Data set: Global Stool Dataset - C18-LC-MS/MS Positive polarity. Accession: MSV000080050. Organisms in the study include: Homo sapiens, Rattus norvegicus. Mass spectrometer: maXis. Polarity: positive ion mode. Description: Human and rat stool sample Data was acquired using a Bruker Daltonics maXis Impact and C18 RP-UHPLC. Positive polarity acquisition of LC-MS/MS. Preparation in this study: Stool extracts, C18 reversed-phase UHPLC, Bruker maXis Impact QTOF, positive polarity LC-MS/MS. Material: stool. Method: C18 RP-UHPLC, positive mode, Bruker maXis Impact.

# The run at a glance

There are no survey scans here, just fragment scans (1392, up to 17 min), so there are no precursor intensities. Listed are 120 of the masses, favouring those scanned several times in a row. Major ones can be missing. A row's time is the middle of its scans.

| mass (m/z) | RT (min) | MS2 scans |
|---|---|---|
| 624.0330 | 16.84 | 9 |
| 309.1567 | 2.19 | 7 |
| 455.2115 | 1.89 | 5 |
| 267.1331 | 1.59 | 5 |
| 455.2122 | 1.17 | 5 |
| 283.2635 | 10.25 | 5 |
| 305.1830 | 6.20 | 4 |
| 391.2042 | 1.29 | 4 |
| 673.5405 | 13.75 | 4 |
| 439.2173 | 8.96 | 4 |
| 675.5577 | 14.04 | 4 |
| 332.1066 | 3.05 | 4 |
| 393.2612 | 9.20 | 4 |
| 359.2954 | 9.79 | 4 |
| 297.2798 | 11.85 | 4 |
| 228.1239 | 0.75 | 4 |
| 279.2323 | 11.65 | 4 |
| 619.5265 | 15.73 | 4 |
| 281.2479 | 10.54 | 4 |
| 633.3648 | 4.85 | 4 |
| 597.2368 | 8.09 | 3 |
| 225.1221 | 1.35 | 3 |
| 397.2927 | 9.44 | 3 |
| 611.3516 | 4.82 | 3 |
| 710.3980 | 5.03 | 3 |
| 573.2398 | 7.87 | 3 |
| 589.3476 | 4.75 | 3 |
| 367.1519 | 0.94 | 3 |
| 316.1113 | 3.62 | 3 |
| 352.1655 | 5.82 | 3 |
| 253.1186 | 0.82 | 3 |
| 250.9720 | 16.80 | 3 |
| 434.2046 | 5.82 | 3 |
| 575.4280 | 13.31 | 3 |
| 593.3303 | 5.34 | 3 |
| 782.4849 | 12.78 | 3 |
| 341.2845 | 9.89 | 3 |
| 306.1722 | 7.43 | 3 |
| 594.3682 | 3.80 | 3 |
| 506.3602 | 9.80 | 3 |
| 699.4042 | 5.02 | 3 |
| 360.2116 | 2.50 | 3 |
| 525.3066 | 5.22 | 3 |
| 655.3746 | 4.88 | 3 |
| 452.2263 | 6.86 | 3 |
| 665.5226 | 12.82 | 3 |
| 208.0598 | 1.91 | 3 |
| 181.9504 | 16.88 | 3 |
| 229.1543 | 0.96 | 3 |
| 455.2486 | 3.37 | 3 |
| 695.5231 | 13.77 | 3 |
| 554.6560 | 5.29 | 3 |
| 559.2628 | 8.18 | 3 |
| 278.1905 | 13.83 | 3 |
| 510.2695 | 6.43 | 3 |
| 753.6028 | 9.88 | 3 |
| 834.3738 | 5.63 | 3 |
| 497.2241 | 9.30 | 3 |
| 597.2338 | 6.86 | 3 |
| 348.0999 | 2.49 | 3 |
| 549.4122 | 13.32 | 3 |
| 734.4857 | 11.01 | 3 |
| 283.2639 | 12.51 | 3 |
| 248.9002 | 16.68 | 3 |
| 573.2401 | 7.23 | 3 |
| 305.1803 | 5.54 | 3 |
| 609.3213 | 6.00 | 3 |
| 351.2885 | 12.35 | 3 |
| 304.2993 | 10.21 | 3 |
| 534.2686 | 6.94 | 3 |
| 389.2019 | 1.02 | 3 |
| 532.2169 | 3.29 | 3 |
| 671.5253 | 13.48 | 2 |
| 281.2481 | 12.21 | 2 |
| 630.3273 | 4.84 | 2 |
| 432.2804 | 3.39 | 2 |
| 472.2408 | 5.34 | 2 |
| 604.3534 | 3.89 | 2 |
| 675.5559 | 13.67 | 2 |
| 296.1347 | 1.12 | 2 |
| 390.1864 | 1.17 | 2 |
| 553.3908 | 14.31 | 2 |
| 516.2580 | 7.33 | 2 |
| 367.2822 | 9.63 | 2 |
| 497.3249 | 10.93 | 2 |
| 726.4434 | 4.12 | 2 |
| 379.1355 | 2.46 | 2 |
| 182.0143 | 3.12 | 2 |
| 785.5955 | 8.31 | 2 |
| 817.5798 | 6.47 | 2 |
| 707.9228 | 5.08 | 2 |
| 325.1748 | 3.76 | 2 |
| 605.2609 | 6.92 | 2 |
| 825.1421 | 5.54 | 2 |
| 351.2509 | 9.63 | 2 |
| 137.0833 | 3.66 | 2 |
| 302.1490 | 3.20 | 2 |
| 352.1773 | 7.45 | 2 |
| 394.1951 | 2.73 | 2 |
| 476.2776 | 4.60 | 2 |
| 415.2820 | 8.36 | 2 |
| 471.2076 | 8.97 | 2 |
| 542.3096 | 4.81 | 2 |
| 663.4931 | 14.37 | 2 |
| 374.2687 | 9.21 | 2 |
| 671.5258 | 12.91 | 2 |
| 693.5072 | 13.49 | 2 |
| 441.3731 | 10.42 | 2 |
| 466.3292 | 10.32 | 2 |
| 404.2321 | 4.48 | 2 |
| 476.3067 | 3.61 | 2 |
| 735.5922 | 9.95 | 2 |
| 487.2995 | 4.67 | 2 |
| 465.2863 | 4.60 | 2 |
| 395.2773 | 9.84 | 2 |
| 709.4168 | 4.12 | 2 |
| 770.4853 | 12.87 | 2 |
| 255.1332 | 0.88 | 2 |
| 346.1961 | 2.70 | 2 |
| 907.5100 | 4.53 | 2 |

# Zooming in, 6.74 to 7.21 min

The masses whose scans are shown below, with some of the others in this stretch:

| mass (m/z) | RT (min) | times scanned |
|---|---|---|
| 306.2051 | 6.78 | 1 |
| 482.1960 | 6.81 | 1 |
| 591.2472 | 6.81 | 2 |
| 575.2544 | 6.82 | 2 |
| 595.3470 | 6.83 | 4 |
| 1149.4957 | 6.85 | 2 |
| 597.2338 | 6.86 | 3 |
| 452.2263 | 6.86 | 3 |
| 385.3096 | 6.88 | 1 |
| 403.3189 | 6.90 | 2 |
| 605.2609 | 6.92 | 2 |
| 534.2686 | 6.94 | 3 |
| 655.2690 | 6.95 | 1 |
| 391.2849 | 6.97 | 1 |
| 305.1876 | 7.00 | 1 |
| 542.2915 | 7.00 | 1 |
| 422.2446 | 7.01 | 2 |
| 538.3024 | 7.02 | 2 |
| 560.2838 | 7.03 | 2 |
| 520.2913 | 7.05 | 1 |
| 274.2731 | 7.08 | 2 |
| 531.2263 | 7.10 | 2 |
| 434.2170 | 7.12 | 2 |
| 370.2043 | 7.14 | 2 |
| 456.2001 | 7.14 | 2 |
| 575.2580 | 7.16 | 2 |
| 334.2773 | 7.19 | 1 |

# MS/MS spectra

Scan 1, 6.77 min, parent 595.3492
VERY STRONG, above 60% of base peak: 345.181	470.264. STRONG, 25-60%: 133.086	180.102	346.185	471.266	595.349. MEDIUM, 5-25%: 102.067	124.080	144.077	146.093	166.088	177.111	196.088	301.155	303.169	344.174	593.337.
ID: Tentative composition C33H47N4O6+. Estimated probability 0.64. Class: Tetrapyrroles and derivatives.
Peak formulas, by exact mass:
- 595.349 precursor
- 470.264 C26H36N3O5+
- 345.181 C19H25N2O4+
- 344.174 C22H22N3O+
- 303.169 C17H23N2O3+
- 301.155 C17H21N2O3+
- 196.088 C12H10N3+
- 180.102 C10H14NO2+
- 144.077 C5H10N3O2+

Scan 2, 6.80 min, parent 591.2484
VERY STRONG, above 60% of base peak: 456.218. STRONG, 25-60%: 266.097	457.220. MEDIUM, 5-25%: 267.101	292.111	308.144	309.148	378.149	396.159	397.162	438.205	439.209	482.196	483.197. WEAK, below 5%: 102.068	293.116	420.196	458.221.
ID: C33H36FN2O7+; most likely C33H35FN2O7 as [M+H]+. No structure assigned. Estimated probability 0.96. Class: Pyrroles.

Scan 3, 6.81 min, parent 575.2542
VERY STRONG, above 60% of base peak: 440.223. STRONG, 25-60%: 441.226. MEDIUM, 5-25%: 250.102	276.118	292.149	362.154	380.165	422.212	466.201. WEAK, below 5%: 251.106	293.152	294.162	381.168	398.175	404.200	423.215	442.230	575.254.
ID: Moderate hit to para-Hydroxyatorvastatin, c1ccccc1-c1c(C(=O)Nc2ccc(O)cc2)c(C(C)C)n(CCC(O)CC(O)CC(=O)O)c1-c1ccc(F)cc1; C33H35FN2O6 as [M+H]+. The formula is firmer than the structure. The isomer ortho-Hydroxyatorvastatin (CC(C)c1c(C(=O)Nc2ccccc2O)c(-c2ccccc2)c(-c2ccc(F)cc2)n1CCC(O)CC(O)CC(=O)O) fits about as well.
Peak formulas, by exact mass:
- 575.254 precursor
- 292.149 C20H19FN+
- 276.118 C19H15FN+
- 250.102 C17H13FN+

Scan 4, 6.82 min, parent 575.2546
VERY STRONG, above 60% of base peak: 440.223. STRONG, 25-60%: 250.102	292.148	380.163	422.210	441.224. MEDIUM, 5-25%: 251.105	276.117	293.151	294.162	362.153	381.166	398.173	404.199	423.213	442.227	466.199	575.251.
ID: Level 3: C33H35FN2O6 | [M+H]+ | para-Hydroxyatorvastatin or isomer | CC(C)c1c(C(=O)Nc2ccc(O)cc2)c(-c2ccccc2)c(-c2ccc(F)cc2)n1CCC(O)CC(O)CC(=O)O The spectrum does not separate it from ortho-Hydroxyatorvastatin (CC(C)c1c(C(=O)Nc2ccccc2O)c(-c2ccccc2)c(-c2ccc(F)cc2)n1CCC(O)CC(O)CC(=O)O).
Peak formulas, by exact mass:
- 575.251 precursor
- 398.173 C26H24NO3+
- 292.148 C20H19FN+
- 276.117 C19H15FN+
- 250.102 C17H13FN+

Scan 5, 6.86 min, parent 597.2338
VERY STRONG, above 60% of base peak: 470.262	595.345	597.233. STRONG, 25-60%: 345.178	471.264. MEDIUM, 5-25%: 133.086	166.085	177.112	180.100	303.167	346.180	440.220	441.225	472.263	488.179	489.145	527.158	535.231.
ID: Appears at about the same time as scan 3, and the two masses fit one molecule, C33H35FN2O6, as [M+H]+ there and [M+Na]+ here. [M+Na]+ of C33H35FN2O6; best candidate, uncertain: para-Hydroxyatorvastatin, CC(C)c1c(C(=O)Nc2ccc(O)cc2)c(-c2ccccc2)c(-c2ccc(F)cc2)n1CCC(O)CC(O)CC(=O)O. This ion alone may not settle the call. Estimated probability 0.57.
Peak formulas, by exact mass:
- 597.233 precursor
- 527.158 C28H25FN2NaO6+ (C5H10 lost)
- 488.179 C30H27NNaO4+
- 470.262 C32H35FO2+•
- 180.100 C8H15NNaO2+
- 166.085 C9H12NO2+

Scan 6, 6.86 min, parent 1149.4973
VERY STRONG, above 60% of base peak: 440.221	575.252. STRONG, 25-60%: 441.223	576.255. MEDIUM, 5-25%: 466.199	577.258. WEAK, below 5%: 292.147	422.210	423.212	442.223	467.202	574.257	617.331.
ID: Elutes with scan 3, and together they fit one molecule, C33H35FN2O6, as [M+H]+ there and [2M+H]+ here. That would make the ion C66H71F2N4O12+.

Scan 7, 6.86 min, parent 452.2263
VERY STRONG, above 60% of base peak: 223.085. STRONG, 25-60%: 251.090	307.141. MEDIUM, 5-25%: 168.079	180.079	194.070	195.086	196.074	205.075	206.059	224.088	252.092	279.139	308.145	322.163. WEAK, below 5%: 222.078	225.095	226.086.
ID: C24H30N5O4+; most likely C24H29N5O4 as [M+H]+. No structure assigned. Estimated probability 0.97. Class: Carboxylic acids and derivatives.
Peak formulas, by exact mass:
- 307.141 C14H19N4O4+
- 279.139 C19H19O2+
- 251.090 C11H13N3O4+•
- 206.059 C14H8NO+
- 205.075 C14H9N2+
- 194.070 C12H8N3+
Candidates for C24H29N5O4 [M+H]+, with the chance of each:
- CCCCC(=O)N(Cc1ccc(-c2ccccc2-c2nn[nH]n2)c(O)c1)C(C(=O)O)C(C)C (in silico) 0.09
- Valeryl-4-hydroxyvalsartan, CC(O)CCC(=O)N(Cc1ccc(-c2ccccc2-c2nn[nH]n2)cc1)C(C(=O)O)C(C)C 0.04
- something else 0.87

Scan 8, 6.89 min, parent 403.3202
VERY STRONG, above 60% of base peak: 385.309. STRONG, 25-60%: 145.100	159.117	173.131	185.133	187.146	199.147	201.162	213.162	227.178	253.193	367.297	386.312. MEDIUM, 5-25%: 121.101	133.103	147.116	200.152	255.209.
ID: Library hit: CC(CCC(O)CCO)C1CCC2C3C(O)CC4CC(O)CCC4(C)C3CC(O)C12C; C26H46O5; [M+H-2H2O]+. Compound class: Steroids and steroid derivatives.
Peak formulas, by exact mass:
- 385.309 C26H41O2+ (H2O lost)
- 367.297 C26H39O+ (2 H2O lost)
- 255.209 C19H27+
- 227.178 C17H23+
- 213.162 C16H21+
- 199.147 C15H19+
- 185.133 C14H17+
- 159.117 C12H15+
- 147.116 C11H15+
- 145.100 C11H13+
- 121.101 C9H13+

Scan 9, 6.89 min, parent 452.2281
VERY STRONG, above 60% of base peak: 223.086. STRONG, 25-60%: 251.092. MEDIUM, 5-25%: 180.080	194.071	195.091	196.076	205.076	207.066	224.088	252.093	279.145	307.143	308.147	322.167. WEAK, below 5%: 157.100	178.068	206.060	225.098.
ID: C24H30N5O4+; most likely C24H29N5O4 as [M+H]+. No structure assigned. Estimated probability 0.96. Class: Carboxylic acids and derivatives.
Peak formulas, by exact mass:
- 322.167 C18H20N5O+
- 307.143 C19H19N2O2+
- 279.145 C13H19N4O3+
- 251.092 C14H11N4O+
- 225.098 C9H13N4O3+
- 223.086 C14H11N2O+
- 206.060 C14H8NO+
- 205.076 C14H9N2+
- 196.076 C13H10NO+
- 195.091 C13H11N2+
- 194.071 C12H8N3+
- 180.080 C13H10N+
- 157.100 C12H13+
Candidates for C24H29N5O4 [M+H]+, with the chance of each:
- CCCCC(=O)N(Cc1ccc(-c2ccccc2-c2nn[nH]n2)c(O)c1)C(C(=O)O)C(C)C (in silico) 0.09
- Valeryl-4-hydroxyvalsartan, CC(O)CCC(=O)N(Cc1ccc(-c2ccccc2-c2nn[nH]n2)cc1)C(C(=O)O)C(C)C 0.04
- something else 0.87

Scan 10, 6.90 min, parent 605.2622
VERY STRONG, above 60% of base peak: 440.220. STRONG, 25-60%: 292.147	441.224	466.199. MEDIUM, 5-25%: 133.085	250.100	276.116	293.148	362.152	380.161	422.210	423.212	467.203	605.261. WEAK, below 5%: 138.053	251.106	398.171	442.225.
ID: Tentatively COc1cc(O)ccc1NC(=O)c1c(-c2ccccc2)c(-c2ccc(F)cc2)n(CCC(O)CC(O)CC(=O)O)c1C(C)C or a related isomer (C34H37FN2O7, [M+H]+). Estimated probability 0.52. Class: Pyrroles.
Peak formulas, by exact mass:
- 605.261 precursor
- 466.199 C30H28NO4+
Candidates for C34H37FN2O7 [M+H]+, with the chance of each:
- COc1cc(O)ccc1NC(=O)c1c(-c2ccccc2)c(-c2ccc(F)cc2)n(CCC(O)CC(O)CC(=O)O)c1C(C)C 0.17
- COc1ccc(NC(=O)c2c(-c3ccccc3)c(-c3ccc(F)cc3)n(CCC(O)CC(O)CC(=O)O)c2C(C)C)c(O)c1 (in silico) 0.04
- CC(C)c1c(C(=O)Nc2ccc(CO)c(O)c2)c(-c2ccccc2)c(-c2ccc(F)cc2)n1CCC(O)CC(O)CC(=O)O (in silico) 0.03
- something else 0.76

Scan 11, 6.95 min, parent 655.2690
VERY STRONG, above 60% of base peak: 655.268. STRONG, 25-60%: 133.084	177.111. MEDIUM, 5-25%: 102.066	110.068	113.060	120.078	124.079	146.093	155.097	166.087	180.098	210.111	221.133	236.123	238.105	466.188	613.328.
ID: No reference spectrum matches. No confident formula. By mass alone: 166.087 C9H12NO2+, 113.060 C6H9O2+.

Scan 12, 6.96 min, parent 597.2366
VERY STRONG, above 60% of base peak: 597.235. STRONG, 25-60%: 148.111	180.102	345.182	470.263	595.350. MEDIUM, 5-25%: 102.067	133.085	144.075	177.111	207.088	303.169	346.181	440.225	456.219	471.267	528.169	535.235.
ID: Elutes with scan 3, and together they fit one molecule, C33H35FN2O6, as [M+H]+ there and [M+Na]+ here. Without that clue: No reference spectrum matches. No confident formula. Precursor loses C2H8NO4P to 456.219. By mass alone: 148.111 C10H14N+.

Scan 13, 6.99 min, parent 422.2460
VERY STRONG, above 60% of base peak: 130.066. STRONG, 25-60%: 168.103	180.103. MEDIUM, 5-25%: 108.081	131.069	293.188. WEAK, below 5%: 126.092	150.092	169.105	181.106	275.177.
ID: C25H32N3O3+; most likely C25H31N3O3 as [M+H]+. No structure assigned. Estimated probability 0.90.
Peak formulas, by exact mass:
- 168.103 C9H14NO2+
- 130.066 C9H8N+
- 108.081 C7H10N+

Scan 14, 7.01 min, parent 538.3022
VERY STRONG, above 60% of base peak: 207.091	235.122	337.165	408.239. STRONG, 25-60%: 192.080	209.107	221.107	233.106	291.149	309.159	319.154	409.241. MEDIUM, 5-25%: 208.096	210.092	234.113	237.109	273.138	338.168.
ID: Tentative composition C29H40N5O5+. Estimated probability 0.69.
Peak formulas, by exact mass:
- 408.239 C23H30N5O2+
- 337.165 C19H21N4O2+
- 309.159 C19H21N2O2+
- 291.149 C19H19N2O+
- 273.138 C19H17N2+
- 237.109 C11H15N3O3+•
- 235.122 C16H15N2+
- 234.113 C13H16NO3+
- 233.106 C16H13N2+
- 221.107 C15H13N2+
- 210.092 C14H12NO+
- 209.107 C14H13N2+
- 207.091 C14H11N2+
- 192.080 C14H10N+

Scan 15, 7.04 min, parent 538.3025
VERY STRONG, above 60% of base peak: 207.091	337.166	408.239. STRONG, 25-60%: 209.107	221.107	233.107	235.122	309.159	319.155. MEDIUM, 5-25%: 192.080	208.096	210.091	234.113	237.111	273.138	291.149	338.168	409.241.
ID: Tentative composition C29H40N5O5+. Estimated probability 0.69.
Peak formulas, by exact mass:
- 408.239 C23H30N5O2+
- 337.166 C19H21N4O2+
- 309.159 C19H21N2O2+
- 291.149 C19H19N2O+
- 273.138 C19H17N2+
- 237.111 C13H17O4+
- 235.122 C16H15N2+
- 234.113 C13H16NO3+
- 233.107 C16H13N2+
- 221.107 C15H13N2+
- 210.091 C14H12NO+
- 209.107 C14H13N2+
- 207.091 C14H11N2+
- 192.080 C14H10N+

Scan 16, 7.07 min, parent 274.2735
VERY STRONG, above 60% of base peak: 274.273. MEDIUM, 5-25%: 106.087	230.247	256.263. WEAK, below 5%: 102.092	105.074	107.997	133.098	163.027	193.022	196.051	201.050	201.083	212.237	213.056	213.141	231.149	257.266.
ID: The ion is C16H36NO2+.

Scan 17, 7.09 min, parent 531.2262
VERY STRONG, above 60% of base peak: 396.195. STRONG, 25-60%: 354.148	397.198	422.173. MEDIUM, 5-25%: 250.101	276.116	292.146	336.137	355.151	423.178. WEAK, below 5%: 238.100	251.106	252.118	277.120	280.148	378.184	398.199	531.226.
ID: Tentative composition C31H32FN2O5+. Estimated probability 0.58.
Peak formulas, by exact mass:
- 531.226 precursor
- 336.137 C24H18NO+
- 276.116 C19H15FN+
- 250.101 C17H13FN+

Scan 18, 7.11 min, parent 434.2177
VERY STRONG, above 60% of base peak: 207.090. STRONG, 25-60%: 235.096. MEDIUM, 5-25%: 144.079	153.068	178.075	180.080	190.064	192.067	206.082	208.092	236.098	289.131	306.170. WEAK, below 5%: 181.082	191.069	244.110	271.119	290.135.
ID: The ion is C24H28N5O3+. Estimated probability 0.95.
Peak formulas, by exact mass:
- 306.170 C18H20N5+
- 235.096 C14H11N4+
- 207.090 C14H11N2+
- 206.082 C11H12NO3+
- 190.064 C14H8N+
- 180.080 C13H10N+

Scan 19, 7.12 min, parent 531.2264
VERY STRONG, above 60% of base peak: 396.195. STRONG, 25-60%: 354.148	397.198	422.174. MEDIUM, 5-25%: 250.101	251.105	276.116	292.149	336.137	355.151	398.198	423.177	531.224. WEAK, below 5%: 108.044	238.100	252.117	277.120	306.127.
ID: Tentative composition C31H32FN2O5+. Estimated probability 0.58.
Peak formulas, by exact mass:
- 531.224 precursor
- 292.149 C20H19FN+
- 276.116 C16H17FO3+•
- 250.101 C17H13FN+

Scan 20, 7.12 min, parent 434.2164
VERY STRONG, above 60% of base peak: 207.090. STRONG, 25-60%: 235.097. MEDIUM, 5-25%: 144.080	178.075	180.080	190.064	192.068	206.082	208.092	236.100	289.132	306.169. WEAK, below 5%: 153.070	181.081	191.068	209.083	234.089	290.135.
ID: The ion is C24H28N5O3+. Estimated probability 0.95.
Peak formulas, by exact mass:
- 289.132 C19H17N2O+
- 235.097 C14H11N4+
- 207.090 C14H11N2+
- 206.082 C11H12NO3+
- 190.064 C14H8N+
- 180.080 C13H10N+
- 153.070 C12H9+
- 144.080 C10H10N+

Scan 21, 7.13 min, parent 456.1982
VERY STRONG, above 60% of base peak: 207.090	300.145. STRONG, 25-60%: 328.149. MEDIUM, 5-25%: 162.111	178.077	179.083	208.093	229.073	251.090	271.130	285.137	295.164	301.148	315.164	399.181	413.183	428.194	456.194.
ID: Tentative composition C24H27N5NaO3+. This ion alone may not settle the call. Estimated probability 0.53.
Peak formulas, by exact mass:
- 328.149 C15H21N4NaO3+•
- 271.130 C15H20NaO3+
- 251.090 C12H12N4NaO+
- 178.077 C14H10+•

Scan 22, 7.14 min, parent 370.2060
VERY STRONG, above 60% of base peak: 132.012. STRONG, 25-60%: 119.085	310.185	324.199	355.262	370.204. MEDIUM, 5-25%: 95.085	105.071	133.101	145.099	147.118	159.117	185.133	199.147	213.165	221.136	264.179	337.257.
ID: Tentative composition C19H32NO4S+. Estimated probability 0.61.
Peak formulas, by exact mass:
- 370.204 precursor
- 324.199 C18H30NO2S+ (CH2O2 lost)
- 310.185 C17H28NO2S+ (C2H4O2 lost)
- 264.179 C16H26NS+
- 213.165 C16H21+
- 199.147 C15H19+
- 185.133 C14H17+
- 159.117 C12H15+
- 147.118 C11H15+
- 133.101 C10H13+
- 132.012 C4H6NO2S+
- 119.085 C9H11+
- 105.071 C8H9+
- 95.085 C7H11+

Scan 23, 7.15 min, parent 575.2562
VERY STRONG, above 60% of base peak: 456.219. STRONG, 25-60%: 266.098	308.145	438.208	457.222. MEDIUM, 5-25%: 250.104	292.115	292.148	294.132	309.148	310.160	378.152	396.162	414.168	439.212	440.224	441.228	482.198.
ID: C33H36FN2O6+; most likely C33H35FN2O6 as [M+H]+. No structure assigned. Estimated probability 0.96. Class: Pyrroles.
Peak formulas, by exact mass:
- 396.162 C23H23FNO4+
- 308.145 C20H19FNO+
- 294.132 C15H20NO5+
- 292.148 C20H19FN+
- 250.104 C17H13FN+

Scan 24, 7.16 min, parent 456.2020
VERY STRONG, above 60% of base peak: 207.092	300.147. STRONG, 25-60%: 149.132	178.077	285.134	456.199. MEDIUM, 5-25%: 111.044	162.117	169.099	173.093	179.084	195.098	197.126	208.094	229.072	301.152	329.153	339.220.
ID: C24H27N5NaO3+; most likely C24H27N5O3 as [M+Na]+. No structure assigned. This ion alone may not settle the call. Estimated probability 0.73.
Peak formulas, by exact mass:
- 456.199 precursor
- 207.092 C14H11N2+
- 197.126 C8H18N2NaO2+
- 195.098 C9H16NaO3+
- 179.084 C14H11+
- 178.077 C14H10+•
- 149.132 C11H17+
- 111.044 C6H7O2+

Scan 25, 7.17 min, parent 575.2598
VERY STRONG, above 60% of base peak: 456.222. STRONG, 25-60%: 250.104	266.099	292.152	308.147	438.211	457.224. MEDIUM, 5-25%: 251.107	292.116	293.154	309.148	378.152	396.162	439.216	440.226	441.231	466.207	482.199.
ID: Tentatively CC(C)c1c(C(=O)N(O)c2ccccc2)c(-c2ccccc2)c(-c2ccc(F)cc2)n1CCC(O)CC(O)CC(=O)O or a related isomer (C33H35FN2O6, [M+H]+).

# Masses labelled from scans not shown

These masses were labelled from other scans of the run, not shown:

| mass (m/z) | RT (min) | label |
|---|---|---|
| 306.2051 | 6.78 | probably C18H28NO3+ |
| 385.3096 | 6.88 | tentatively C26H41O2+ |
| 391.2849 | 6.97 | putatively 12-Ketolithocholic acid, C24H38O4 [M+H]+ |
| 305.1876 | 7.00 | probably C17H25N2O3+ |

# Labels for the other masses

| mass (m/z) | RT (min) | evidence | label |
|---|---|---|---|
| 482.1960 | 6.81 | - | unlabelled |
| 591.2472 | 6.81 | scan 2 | probably C33H35FN2O7 [M+H]+ |
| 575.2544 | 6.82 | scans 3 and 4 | tentatively para-Hydroxyatorvastatin or an isomer, C33H35FN2O6 [M+H]+ |
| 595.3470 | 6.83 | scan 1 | tentatively C33H47N4O6+ |
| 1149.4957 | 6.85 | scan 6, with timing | probably [2M+H]+ of the molecule that gives 575.2544 (tentatively para-Hydroxyatorvastatin or an isomer) |
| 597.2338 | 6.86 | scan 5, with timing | probably [M+Na]+ of the molecule that gives 575.2544 (tentatively para-Hydroxyatorvastatin or an isomer) |
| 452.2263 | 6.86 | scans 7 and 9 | probably C24H29N5O4 [M+H]+ |
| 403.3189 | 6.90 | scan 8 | putatively CC(CCC(O)CCO)C1CCC2C3C(O)CC4CC(O)CCC4(C)C3CC(O)C12C, C26H46O5 [M+H-2H2O]+ |
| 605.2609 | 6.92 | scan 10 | tentatively COc1cc(O)ccc1NC(=O)c1c(-c2ccccc2)c(-c2ccc(F)cc2)n(CCC(O)CC(O)CC(=O)O)c1C(C)C or an isomer, C34H37FN2O7 [M+H]+ |
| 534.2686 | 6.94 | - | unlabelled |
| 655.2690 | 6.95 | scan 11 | unlabelled |
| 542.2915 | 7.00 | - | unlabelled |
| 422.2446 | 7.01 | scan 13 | probably C25H31N3O3 [M+H]+ |
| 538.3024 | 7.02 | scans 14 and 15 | tentatively C29H40N5O5+ |
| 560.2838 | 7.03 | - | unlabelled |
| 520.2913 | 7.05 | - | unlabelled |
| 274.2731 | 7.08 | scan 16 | probably C16H36NO2+ |
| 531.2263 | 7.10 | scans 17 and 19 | tentatively C31H32FN2O5+ |
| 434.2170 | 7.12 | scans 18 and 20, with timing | probably [M+H]+ of the molecule that gives 456.2001 (C24H27N5O3) |
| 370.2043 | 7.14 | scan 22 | tentatively C19H32NO4S+ |
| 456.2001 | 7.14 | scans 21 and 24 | probably C24H27N5O3 [M+Na]+ |
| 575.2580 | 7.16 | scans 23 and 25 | tentatively CC(C)c1c(C(=O)N(O)c2ccccc2)c(-c2ccccc2)c(-c2ccc(F)cc2)n1CCC(O)CC(O)CC(=O)O or an isomer, C33H35FN2O6 [M+H]+ |
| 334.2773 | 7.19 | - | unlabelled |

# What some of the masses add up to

- At 6.82 min, 3 masses probably come from one molecule, tentatively para-Hydroxyatorvastatin or an isomer (C33H35FN2O6): 575.2544 [M+H]+, 597.2338 [M+Na]+ and 1149.4957 [2M+H]+.
- At 7.14 min, 2 masses probably come from one molecule, C24H27N5O3: 456.2001 [M+Na]+ and 434.2170 [M+H]+.